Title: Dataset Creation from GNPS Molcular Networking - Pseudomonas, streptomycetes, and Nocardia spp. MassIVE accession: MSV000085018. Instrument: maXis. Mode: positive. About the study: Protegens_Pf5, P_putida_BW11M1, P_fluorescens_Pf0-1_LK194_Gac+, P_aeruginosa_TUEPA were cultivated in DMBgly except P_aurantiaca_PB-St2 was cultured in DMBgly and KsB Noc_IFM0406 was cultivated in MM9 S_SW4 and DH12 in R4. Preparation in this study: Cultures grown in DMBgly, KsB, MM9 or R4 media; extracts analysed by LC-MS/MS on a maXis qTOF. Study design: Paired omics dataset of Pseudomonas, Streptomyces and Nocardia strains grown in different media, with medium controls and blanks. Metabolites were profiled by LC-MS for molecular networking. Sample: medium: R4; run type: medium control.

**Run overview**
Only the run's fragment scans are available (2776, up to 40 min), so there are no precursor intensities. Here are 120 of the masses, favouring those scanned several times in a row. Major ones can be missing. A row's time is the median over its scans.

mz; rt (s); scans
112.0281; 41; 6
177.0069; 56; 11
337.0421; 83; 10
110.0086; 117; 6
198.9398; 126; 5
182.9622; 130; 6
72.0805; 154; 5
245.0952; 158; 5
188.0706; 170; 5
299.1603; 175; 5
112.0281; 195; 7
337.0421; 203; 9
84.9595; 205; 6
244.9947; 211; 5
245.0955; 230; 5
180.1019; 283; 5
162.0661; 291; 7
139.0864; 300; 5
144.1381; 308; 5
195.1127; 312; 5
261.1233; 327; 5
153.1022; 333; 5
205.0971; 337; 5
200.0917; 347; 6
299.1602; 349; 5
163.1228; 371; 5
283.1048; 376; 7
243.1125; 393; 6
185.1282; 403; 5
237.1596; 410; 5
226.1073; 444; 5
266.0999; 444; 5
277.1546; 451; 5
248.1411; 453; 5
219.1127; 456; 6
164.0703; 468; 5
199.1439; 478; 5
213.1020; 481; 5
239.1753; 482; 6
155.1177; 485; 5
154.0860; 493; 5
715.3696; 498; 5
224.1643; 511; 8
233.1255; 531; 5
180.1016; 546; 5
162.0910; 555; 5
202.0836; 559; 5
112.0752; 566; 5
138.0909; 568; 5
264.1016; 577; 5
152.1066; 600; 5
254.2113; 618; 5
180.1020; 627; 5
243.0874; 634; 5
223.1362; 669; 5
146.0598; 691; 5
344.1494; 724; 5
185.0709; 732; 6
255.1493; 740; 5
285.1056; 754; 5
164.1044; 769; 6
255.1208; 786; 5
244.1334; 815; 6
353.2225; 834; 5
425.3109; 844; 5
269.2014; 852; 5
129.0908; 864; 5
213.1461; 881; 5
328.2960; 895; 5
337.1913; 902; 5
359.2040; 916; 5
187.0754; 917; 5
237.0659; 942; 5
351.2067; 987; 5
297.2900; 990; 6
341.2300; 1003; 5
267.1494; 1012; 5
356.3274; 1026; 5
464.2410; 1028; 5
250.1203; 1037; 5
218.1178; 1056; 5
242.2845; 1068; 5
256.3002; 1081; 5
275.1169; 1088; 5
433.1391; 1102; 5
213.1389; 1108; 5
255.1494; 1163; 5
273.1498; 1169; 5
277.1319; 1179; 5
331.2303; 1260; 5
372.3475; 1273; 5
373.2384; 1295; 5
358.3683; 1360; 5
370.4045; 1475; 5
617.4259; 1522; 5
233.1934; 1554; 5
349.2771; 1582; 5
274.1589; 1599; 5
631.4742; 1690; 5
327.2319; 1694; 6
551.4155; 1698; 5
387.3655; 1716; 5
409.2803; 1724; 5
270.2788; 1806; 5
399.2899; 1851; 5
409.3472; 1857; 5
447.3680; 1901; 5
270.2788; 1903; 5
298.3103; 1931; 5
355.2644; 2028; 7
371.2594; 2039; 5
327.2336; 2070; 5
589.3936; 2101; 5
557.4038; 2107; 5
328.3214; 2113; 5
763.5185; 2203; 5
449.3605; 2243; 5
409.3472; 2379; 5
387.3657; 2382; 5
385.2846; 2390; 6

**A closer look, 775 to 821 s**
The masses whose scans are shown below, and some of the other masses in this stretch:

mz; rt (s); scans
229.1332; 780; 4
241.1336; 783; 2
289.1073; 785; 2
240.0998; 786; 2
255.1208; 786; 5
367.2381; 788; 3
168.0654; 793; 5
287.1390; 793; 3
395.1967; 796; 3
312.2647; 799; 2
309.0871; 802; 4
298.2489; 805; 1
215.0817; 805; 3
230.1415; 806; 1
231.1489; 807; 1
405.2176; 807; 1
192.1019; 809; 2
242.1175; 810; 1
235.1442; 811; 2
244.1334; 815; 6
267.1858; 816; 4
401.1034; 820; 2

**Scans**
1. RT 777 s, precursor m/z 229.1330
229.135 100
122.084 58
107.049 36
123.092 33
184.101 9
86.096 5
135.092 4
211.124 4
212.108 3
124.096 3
C14H17N2O+; most likely C14H16N2O as [M+H]+. No structure assigned.
Peak assignments: 86.096 C5H12N+ loss of C9H5NO; 107.049 C7H7O+ loss of C7H10N2; 122.084 C7H10N2+•; 123.092 C7H11N2+ loss of C7H6O; 135.092 C8H11N2+ loss of C6H6O; 184.101 C12H12N2+•; 211.124 C14H15N2+ loss of H2O; 212.108 C14H14NO+ loss of NH3; 229.135 precursor

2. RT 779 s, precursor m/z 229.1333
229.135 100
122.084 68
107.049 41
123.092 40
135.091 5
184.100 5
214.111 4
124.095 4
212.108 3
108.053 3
C14H17N2O+; most likely C14H16N2O as [M+H]+. No structure assigned.
Peak assignments: 107.049 C7H7O+ loss of C7H10N2; 122.084 C7H10N2+•; 123.092 C7H11N2+ loss of C7H6O; 135.091 C8H11N2+ loss of C6H6O; 212.108 C14H14NO+ loss of NH3; 229.135 precursor

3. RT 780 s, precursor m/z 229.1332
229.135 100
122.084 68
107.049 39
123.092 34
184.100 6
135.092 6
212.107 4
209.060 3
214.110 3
C14H17N2O+; most likely C14H16N2O as [M+H]+. No structure assigned.
Peak assignments: 107.049 C7H7O+ loss of C7H10N2; 122.084 C7H10N2+•; 123.092 C7H11N2+ loss of C7H6O; 135.092 C8H11N2+ loss of C6H6O; 212.107 C14H14NO+ loss of NH3; 229.135 precursor

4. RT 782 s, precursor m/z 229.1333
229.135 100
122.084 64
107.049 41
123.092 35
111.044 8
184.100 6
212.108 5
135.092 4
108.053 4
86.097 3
C14H17N2O+; most likely C14H16N2O as [M+H]+. No structure assigned.
Peak assignments: 86.097 C5H12N+ loss of C9H5NO; 107.049 C7H7O+ loss of C7H10N2; 122.084 C7H10N2+•; 123.092 C7H11N2+ loss of C7H6O; 135.092 C8H11N2+ loss of C6H6O; 212.108 C14H14NO+ loss of NH3; 229.135 precursor

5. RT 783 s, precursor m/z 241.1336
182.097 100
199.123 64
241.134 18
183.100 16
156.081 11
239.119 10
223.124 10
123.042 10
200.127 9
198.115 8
C15H17N2O+; most likely C15H16N2O as [M+H]+. No structure assigned.
Peak assignments: 156.081 C11H10N+ loss of C4H7NO; 182.097 C13H12N+ loss of C2H5NO; 199.123 C13H15N2+ loss of C2H2O; 223.124 C15H15N2+ loss of H2O; 241.134 precursor

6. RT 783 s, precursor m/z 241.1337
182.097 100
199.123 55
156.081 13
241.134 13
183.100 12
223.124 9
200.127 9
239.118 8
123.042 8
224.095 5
C15H17N2O+; most likely C15H16N2O as [M+H]+. No structure assigned.
Peak assignments: 156.081 C11H10N+ loss of C4H7NO; 182.097 C13H12N+ loss of C2H5NO; 199.123 C13H15N2+ loss of C2H2O; 223.124 C15H15N2+ loss of H2O; 241.134 precursor

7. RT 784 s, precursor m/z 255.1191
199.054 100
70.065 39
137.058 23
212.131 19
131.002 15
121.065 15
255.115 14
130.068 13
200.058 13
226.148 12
No confident match or formula.

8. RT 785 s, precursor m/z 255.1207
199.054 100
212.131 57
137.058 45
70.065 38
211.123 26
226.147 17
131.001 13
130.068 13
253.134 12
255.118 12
Low-mass fragments fit 70.065 C4H8N+.

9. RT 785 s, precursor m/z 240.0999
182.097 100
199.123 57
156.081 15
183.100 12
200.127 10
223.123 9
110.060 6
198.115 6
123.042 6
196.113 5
Probably not a sample metabolite as such: calcium adduct ion, CaC7H19N3O2Na+.

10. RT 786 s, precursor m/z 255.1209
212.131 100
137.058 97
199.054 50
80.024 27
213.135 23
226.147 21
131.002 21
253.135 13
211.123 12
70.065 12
Low-mass fragments fit 80.024 C3H2N3+, 70.065 C4H8N+.

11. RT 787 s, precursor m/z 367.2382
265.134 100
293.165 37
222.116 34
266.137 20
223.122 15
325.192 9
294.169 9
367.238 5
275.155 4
Best ion formula, uncertain: C23H31N2O2+.
Peak assignments: 222.116 C15H14N2+•; 223.122 C15H15N2+ loss of C8H16O2; 265.134 C17H17N2O+ loss of C6H14O; 293.165 C19H21N2O+ loss of C4H10O; 325.192 C20H25N2O2+ loss of C3H6; 367.238 precursor

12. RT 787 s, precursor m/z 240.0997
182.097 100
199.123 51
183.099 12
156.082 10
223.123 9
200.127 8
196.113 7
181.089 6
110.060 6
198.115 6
Probably not a sample metabolite as such: calcium adduct ion, CaC7H19N3O2Na+.

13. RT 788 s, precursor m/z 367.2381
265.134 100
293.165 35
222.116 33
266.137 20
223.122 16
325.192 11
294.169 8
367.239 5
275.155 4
Best ion formula, uncertain: C23H31N2O2+.
Peak assignments: 222.116 C15H14N2+•; 223.122 C15H15N2+ loss of C8H16O2; 265.134 C17H17N2O+ loss of C6H14O; 293.165 C19H21N2O+ loss of C4H10O; 325.192 C20H25N2O2+ loss of C3H6; 367.239 precursor

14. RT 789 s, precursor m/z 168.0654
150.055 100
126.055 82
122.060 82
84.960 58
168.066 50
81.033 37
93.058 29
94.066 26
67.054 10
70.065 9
C8H10NO3+; most likely C8H9NO3 as [M+H]+. No structure assigned.
Peak assignments: 67.054 C5H7+ loss of C3H3NO3; 70.065 C4H8N+ loss of C4H2O3; 81.033 C5H5O+ loss of C3H5NO2; 93.058 C6H7N+•; 94.066 C6H8N+ loss of C2H2O3; 122.060 C7H8NO+ loss of CH2O2; 126.055 C6H8NO2+ loss of C2H2O; 150.055 C8H8NO2+ loss of H2O; 168.066 precursor
Possible structures for C8H9NO3 [M+H]+ (probability): 0.06 2-acetyl-3-hydroxy-1-methylpyridin-4-one, CC(=O)c1c(O)c(=O)ccn1C; 0.05 Pyridoxal, Cc1ncc(CO)c(C=O)c1O; 0.89 other

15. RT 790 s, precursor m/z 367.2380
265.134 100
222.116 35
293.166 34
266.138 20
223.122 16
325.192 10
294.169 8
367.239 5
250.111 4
Best ion formula, uncertain: C23H31N2O2+.
Peak assignments: 222.116 C15H14N2+•; 223.122 C15H15N2+ loss of C8H16O2; 265.134 C17H17N2O+ loss of C6H14O; 293.166 C19H21N2O+ loss of C4H10O; 325.192 C20H25N2O2+ loss of C3H6; 367.239 precursor

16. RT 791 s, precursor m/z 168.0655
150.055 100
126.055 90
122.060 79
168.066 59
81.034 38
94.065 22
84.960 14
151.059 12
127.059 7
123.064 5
C8H10NO3+; most likely C8H9NO3 as [M+H]+. No structure assigned.
Peak assignments: 81.034 C5H5O+ loss of C3H5NO2; 94.065 C6H8N+ loss of C2H2O3; 122.060 C7H8NO+ loss of CH2O2; 126.055 C6H8NO2+ loss of C2H2O; 150.055 C8H8NO2+ loss of H2O; 168.066 precursor
Possible structures for C8H9NO3 [M+H]+ (probability): 0.06 2-acetyl-3-hydroxy-1-methylpyridin-4-one, CC(=O)c1c(O)c(=O)ccn1C; 0.05 Pyridoxal, Cc1ncc(CO)c(C=O)c1O; 0.89 other

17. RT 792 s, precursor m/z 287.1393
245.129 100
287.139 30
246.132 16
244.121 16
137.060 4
C16H19N2O3+; most likely C16H18N2O3 as [M+H]+. No structure assigned.
Peak assignments: 137.060 C8H9O2+ loss of C8H10N2O; 244.121 C14H16N2O2+•; 245.129 C14H17N2O2+ loss of C2H2O; 287.139 precursor

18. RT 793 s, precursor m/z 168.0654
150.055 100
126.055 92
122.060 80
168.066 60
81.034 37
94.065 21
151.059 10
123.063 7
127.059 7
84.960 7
C8H10NO3+; most likely C8H9NO3 as [M+H]+. No structure assigned.
Peak assignments: 81.034 C5H5O+ loss of C3H5NO2; 94.065 C6H8N+ loss of C2H2O3; 122.060 C7H8NO+ loss of CH2O2; 126.055 C6H8NO2+ loss of C2H2O; 150.055 C8H8NO2+ loss of H2O; 168.066 precursor
Possible structures for C8H9NO3 [M+H]+ (probability): 0.06 2-acetyl-3-hydroxy-1-methylpyridin-4-one, CC(=O)c1c(O)c(=O)ccn1C; 0.05 Pyridoxal, Cc1ncc(CO)c(C=O)c1O; 0.89 other

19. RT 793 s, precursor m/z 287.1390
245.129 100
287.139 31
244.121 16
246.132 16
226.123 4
C16H19N2O3+; most likely C16H18N2O3 as [M+H]+. No structure assigned.
Peak assignments: 226.123 C15H16NO+ loss of CH3NO2; 244.121 C14H16N2O2+•; 245.129 C14H17N2O2+ loss of C2H2O; 287.139 precursor

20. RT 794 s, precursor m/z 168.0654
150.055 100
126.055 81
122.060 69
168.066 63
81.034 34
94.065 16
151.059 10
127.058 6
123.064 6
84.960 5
C8H10NO3+; most likely C8H9NO3 as [M+H]+. No structure assigned.
Peak assignments: 81.034 C5H5O+ loss of C3H5NO2; 94.065 C6H8N+ loss of C2H2O3; 122.060 C7H8NO+ loss of CH2O2; 126.055 C6H8NO2+ loss of C2H2O; 150.055 C8H8NO2+ loss of H2O; 168.066 precursor
Possible structures for C8H9NO3 [M+H]+ (probability): 0.06 2-acetyl-3-hydroxy-1-methylpyridin-4-one, CC(=O)c1c(O)c(=O)ccn1C; 0.05 Pyridoxal, Cc1ncc(CO)c(C=O)c1O; 0.89 other

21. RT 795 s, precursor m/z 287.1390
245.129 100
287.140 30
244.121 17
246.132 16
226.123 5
C16H19N2O3+; most likely C16H18N2O3 as [M+H]+. No structure assigned.
Peak assignments: 226.123 C15H16NO+ loss of CH3NO2; 244.121 C14H16N2O2+•; 245.129 C14H17N2O2+ loss of C2H2O; 287.140 precursor

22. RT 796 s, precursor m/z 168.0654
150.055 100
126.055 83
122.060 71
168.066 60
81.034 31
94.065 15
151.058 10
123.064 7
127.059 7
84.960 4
C8H10NO3+; most likely C8H9NO3 as [M+H]+. No structure assigned.
Peak assignments: 81.034 C5H5O+ loss of C3H5NO2; 94.065 C6H8N+ loss of C2H2O3; 122.060 C7H8NO+ loss of CH2O2; 126.055 C6H8NO2+ loss of C2H2O; 150.055 C8H8NO2+ loss of H2O; 168.066 precursor

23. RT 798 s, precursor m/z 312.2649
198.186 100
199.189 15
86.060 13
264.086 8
Candidate ion formulas, none certain: C17H34N3O2+ 0.32. Low-mass fragments fit 86.060 C4H8NO+.

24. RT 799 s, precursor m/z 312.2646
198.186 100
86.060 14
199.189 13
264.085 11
Candidate ion formulas, none certain: C17H34N3O2+ 0.29. Low-mass fragments fit 86.060 C4H8NO+.

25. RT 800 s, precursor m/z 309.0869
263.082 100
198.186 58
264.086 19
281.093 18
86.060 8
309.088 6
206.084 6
[M+H]+ of C17H12N2O4, probably Flazin, O=C(O)c1cc2c([nH]c3ccccc32)c(-c2ccc(CO)o2)n1. Class: Harmala alkaloids.
Peak assignments: 263.082 C16H11N2O2+ loss of CH2O2; 281.093 C16H13N2O3+ loss of CO; 309.088 precursor
Possible structures for C17H12N2O4 [M+H]+ (probability): 0.78 Flazin, O=C(O)c1cc2c([nH]c3ccccc32)c(-c2ccc(CO)o2)n1; 0.22 other

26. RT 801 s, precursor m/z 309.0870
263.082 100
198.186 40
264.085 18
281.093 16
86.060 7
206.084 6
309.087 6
[M+H]+ of C17H12N2O4, probably Flazin, O=C(O)c1cc2c([nH]c3ccccc32)c(-c2ccc(CO)o2)n1. Class: Harmala alkaloids.
Peak assignments: 263.082 C16H11N2O2+ loss of CH2O2; 281.093 C16H13N2O3+ loss of CO; 309.087 precursor
Possible structures for C17H12N2O4 [M+H]+ (probability): 0.78 Flazin, O=C(O)c1cc2c([nH]c3ccccc32)c(-c2ccc(CO)o2)n1; 0.22 other

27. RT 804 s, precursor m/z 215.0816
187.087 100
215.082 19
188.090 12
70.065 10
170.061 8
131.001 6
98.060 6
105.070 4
C12H11N2O2+; most likely C12H10N2O2 as [M+H]+. No structure assigned.
Peak assignments: 105.070 C8H9+ loss of C4H2N2O2; 170.061 C11H8NO+ loss of CH3NO; 187.087 C11H11N2O+ loss of CO; 215.082 precursor

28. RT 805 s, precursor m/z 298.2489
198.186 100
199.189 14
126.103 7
Candidate ion formulas, none certain: C16H32N3O2+ 0.52. The first would be C16H31N3O2 as [M+H]+. Assuming C16H32N3O2+: fragments: 198.186 C12H24NO+, 126.103 C6H12N3+.

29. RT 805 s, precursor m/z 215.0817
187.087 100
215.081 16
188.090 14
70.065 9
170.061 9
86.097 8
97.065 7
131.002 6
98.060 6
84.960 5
C12H11N2O2+; most likely C12H10N2O2 as [M+H]+. No structure assigned.
Peak assignments: 170.061 C11H8NO+ loss of CH3NO; 187.087 C11H11N2O+ loss of CO; 215.081 precursor

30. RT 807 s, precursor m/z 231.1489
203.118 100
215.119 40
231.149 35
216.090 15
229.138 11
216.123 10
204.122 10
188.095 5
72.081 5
C14H19N2O+; most likely C14H18N2O as [M+H]+. No structure assigned.
Peak assignments: 72.081 C4H10N+ loss of C10H9NO; 203.118 C12H15N2O+ loss of C2H4; 215.119 C13H15N2O+ loss of CH4; 231.149 precursor

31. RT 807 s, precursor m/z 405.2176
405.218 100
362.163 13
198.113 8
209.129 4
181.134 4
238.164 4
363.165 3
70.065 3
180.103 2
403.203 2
Low-mass fragments fit 70.065 C4H8N+.

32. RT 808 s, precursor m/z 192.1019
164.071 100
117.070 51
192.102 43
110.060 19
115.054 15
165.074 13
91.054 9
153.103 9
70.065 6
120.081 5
The ion is C11H14NO2+.
Peak assignments: 70.065 C4H8N+ loss of C7H6O2; 91.054 C7H7+ loss of C4H7NO2; 110.060 C6H8NO+ loss of C5H6O; 115.054 C9H7+ loss of C2H7NO2; 117.070 C9H9+ loss of C2H5NO2; 120.081 C8H10N+ loss of C3H4O2; 164.071 C9H10NO2+ loss of C2H4; 192.102 precursor

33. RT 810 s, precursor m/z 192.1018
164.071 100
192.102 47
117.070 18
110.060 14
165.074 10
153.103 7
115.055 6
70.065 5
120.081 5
The ion is C11H14NO2+.
Peak assignments: 70.065 C4H8N+ loss of C7H6O2; 110.060 C6H8NO+ loss of C5H6O; 115.055 C9H7+ loss of C2H7NO2; 117.070 C9H9+ loss of C2H5NO2; 120.081 C8H10N+ loss of C3H4O2; 164.071 C9H10NO2+ loss of C2H4; 192.102 precursor

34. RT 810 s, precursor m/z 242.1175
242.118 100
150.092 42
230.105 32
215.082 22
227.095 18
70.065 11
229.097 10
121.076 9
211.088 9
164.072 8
The ion is C15H16NO2+.

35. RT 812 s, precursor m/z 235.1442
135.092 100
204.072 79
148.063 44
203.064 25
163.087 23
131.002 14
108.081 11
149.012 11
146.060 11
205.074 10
Best ion formula, uncertain: C13H19N2O2+.
Peak assignments: 108.081 C7H10N+ loss of C6H9NO2; 135.092 C8H11N2+ loss of C5H8O2; 146.060 C9H8NO+ loss of C4H11NO; 148.063 C8H8N2O+•; 163.087 C9H11N2O+ loss of C4H8O

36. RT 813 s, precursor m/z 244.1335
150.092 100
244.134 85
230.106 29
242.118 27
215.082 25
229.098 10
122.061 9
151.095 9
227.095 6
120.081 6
The ion is C15H18NO2+.
Peak assignments: 120.081 C8H10N+ loss of C7H8O2; 122.061 C7H8NO+ loss of C8H10O; 150.092 C9H12NO+ loss of C6H6O; 244.134 precursor

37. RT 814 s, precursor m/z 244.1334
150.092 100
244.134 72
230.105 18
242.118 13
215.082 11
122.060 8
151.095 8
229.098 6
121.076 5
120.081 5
The ion is C15H18NO2+.
Peak assignments: 120.081 C8H10N+ loss of C7H8O2; 122.060 C7H8NO+ loss of C8H10O; 150.092 C9H12NO+ loss of C6H6O; 244.134 precursor

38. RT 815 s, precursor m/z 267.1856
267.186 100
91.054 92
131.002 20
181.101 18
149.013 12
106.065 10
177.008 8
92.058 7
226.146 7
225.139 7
C18H23N2+; most likely C18H22N2 as [M+H]+. No structure assigned.
Peak assignments: 91.054 C7H7+ loss of C11H16N2; 106.065 C7H8N+ loss of C11H15N; 181.101 C14H13+ loss of C4H10N2; 225.139 C15H17N2+ loss of C3H6; 267.186 precursor

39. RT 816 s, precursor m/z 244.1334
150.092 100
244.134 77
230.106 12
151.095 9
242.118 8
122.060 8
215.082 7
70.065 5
The ion is C15H18NO2+.
Peak assignments: 70.065 C4H8N+ loss of C11H10O2; 122.060 C7H8NO+ loss of C8H10O; 150.092 C9H12NO+ loss of C6H6O; 244.134 precursor

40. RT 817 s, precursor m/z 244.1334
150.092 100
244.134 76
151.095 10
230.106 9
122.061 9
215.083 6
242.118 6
The ion is C15H18NO2+.
Peak assignments: 122.061 C7H8NO+ loss of C8H10O; 150.092 C9H12NO+ loss of C6H6O; 244.134 precursor

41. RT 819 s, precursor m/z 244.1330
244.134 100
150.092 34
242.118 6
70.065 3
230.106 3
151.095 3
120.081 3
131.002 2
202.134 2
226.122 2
The ion is C15H18NO2+.
Peak assignments: 70.065 C4H8N+ loss of C11H10O2; 120.081 C8H10N+ loss of C7H8O2; 150.092 C9H12NO+ loss of C6H6O; 226.122 C15H16NO+ loss of H2O; 244.134 precursor

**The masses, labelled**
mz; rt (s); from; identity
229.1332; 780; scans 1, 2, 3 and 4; probably C14H16N2O [M+H]+
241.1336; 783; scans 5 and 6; probably C15H16N2O [M+H]+
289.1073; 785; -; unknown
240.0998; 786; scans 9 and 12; probably a calcium adduct ion
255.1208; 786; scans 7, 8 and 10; unknown
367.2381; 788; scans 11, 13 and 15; tentatively C23H31N2O2+
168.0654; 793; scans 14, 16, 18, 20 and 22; probably C8H9NO3 [M+H]+
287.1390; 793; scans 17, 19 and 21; probably C16H18N2O3 [M+H]+
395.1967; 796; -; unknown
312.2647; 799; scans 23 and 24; unknown
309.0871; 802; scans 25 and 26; likely Flazin, C17H12N2O4 [M+H]+
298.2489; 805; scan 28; unknown
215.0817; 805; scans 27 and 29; probably C12H10N2O2 [M+H]+
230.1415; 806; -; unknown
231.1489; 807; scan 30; probably C14H18N2O [M+H]+
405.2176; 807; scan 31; unknown
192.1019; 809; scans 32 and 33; C11H14NO2+
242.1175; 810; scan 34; probably C15H16NO2+
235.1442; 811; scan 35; tentatively C13H19N2O2+
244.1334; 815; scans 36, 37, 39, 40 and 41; C15H18NO2+
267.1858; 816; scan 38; probably C18H22N2 [M+H]+
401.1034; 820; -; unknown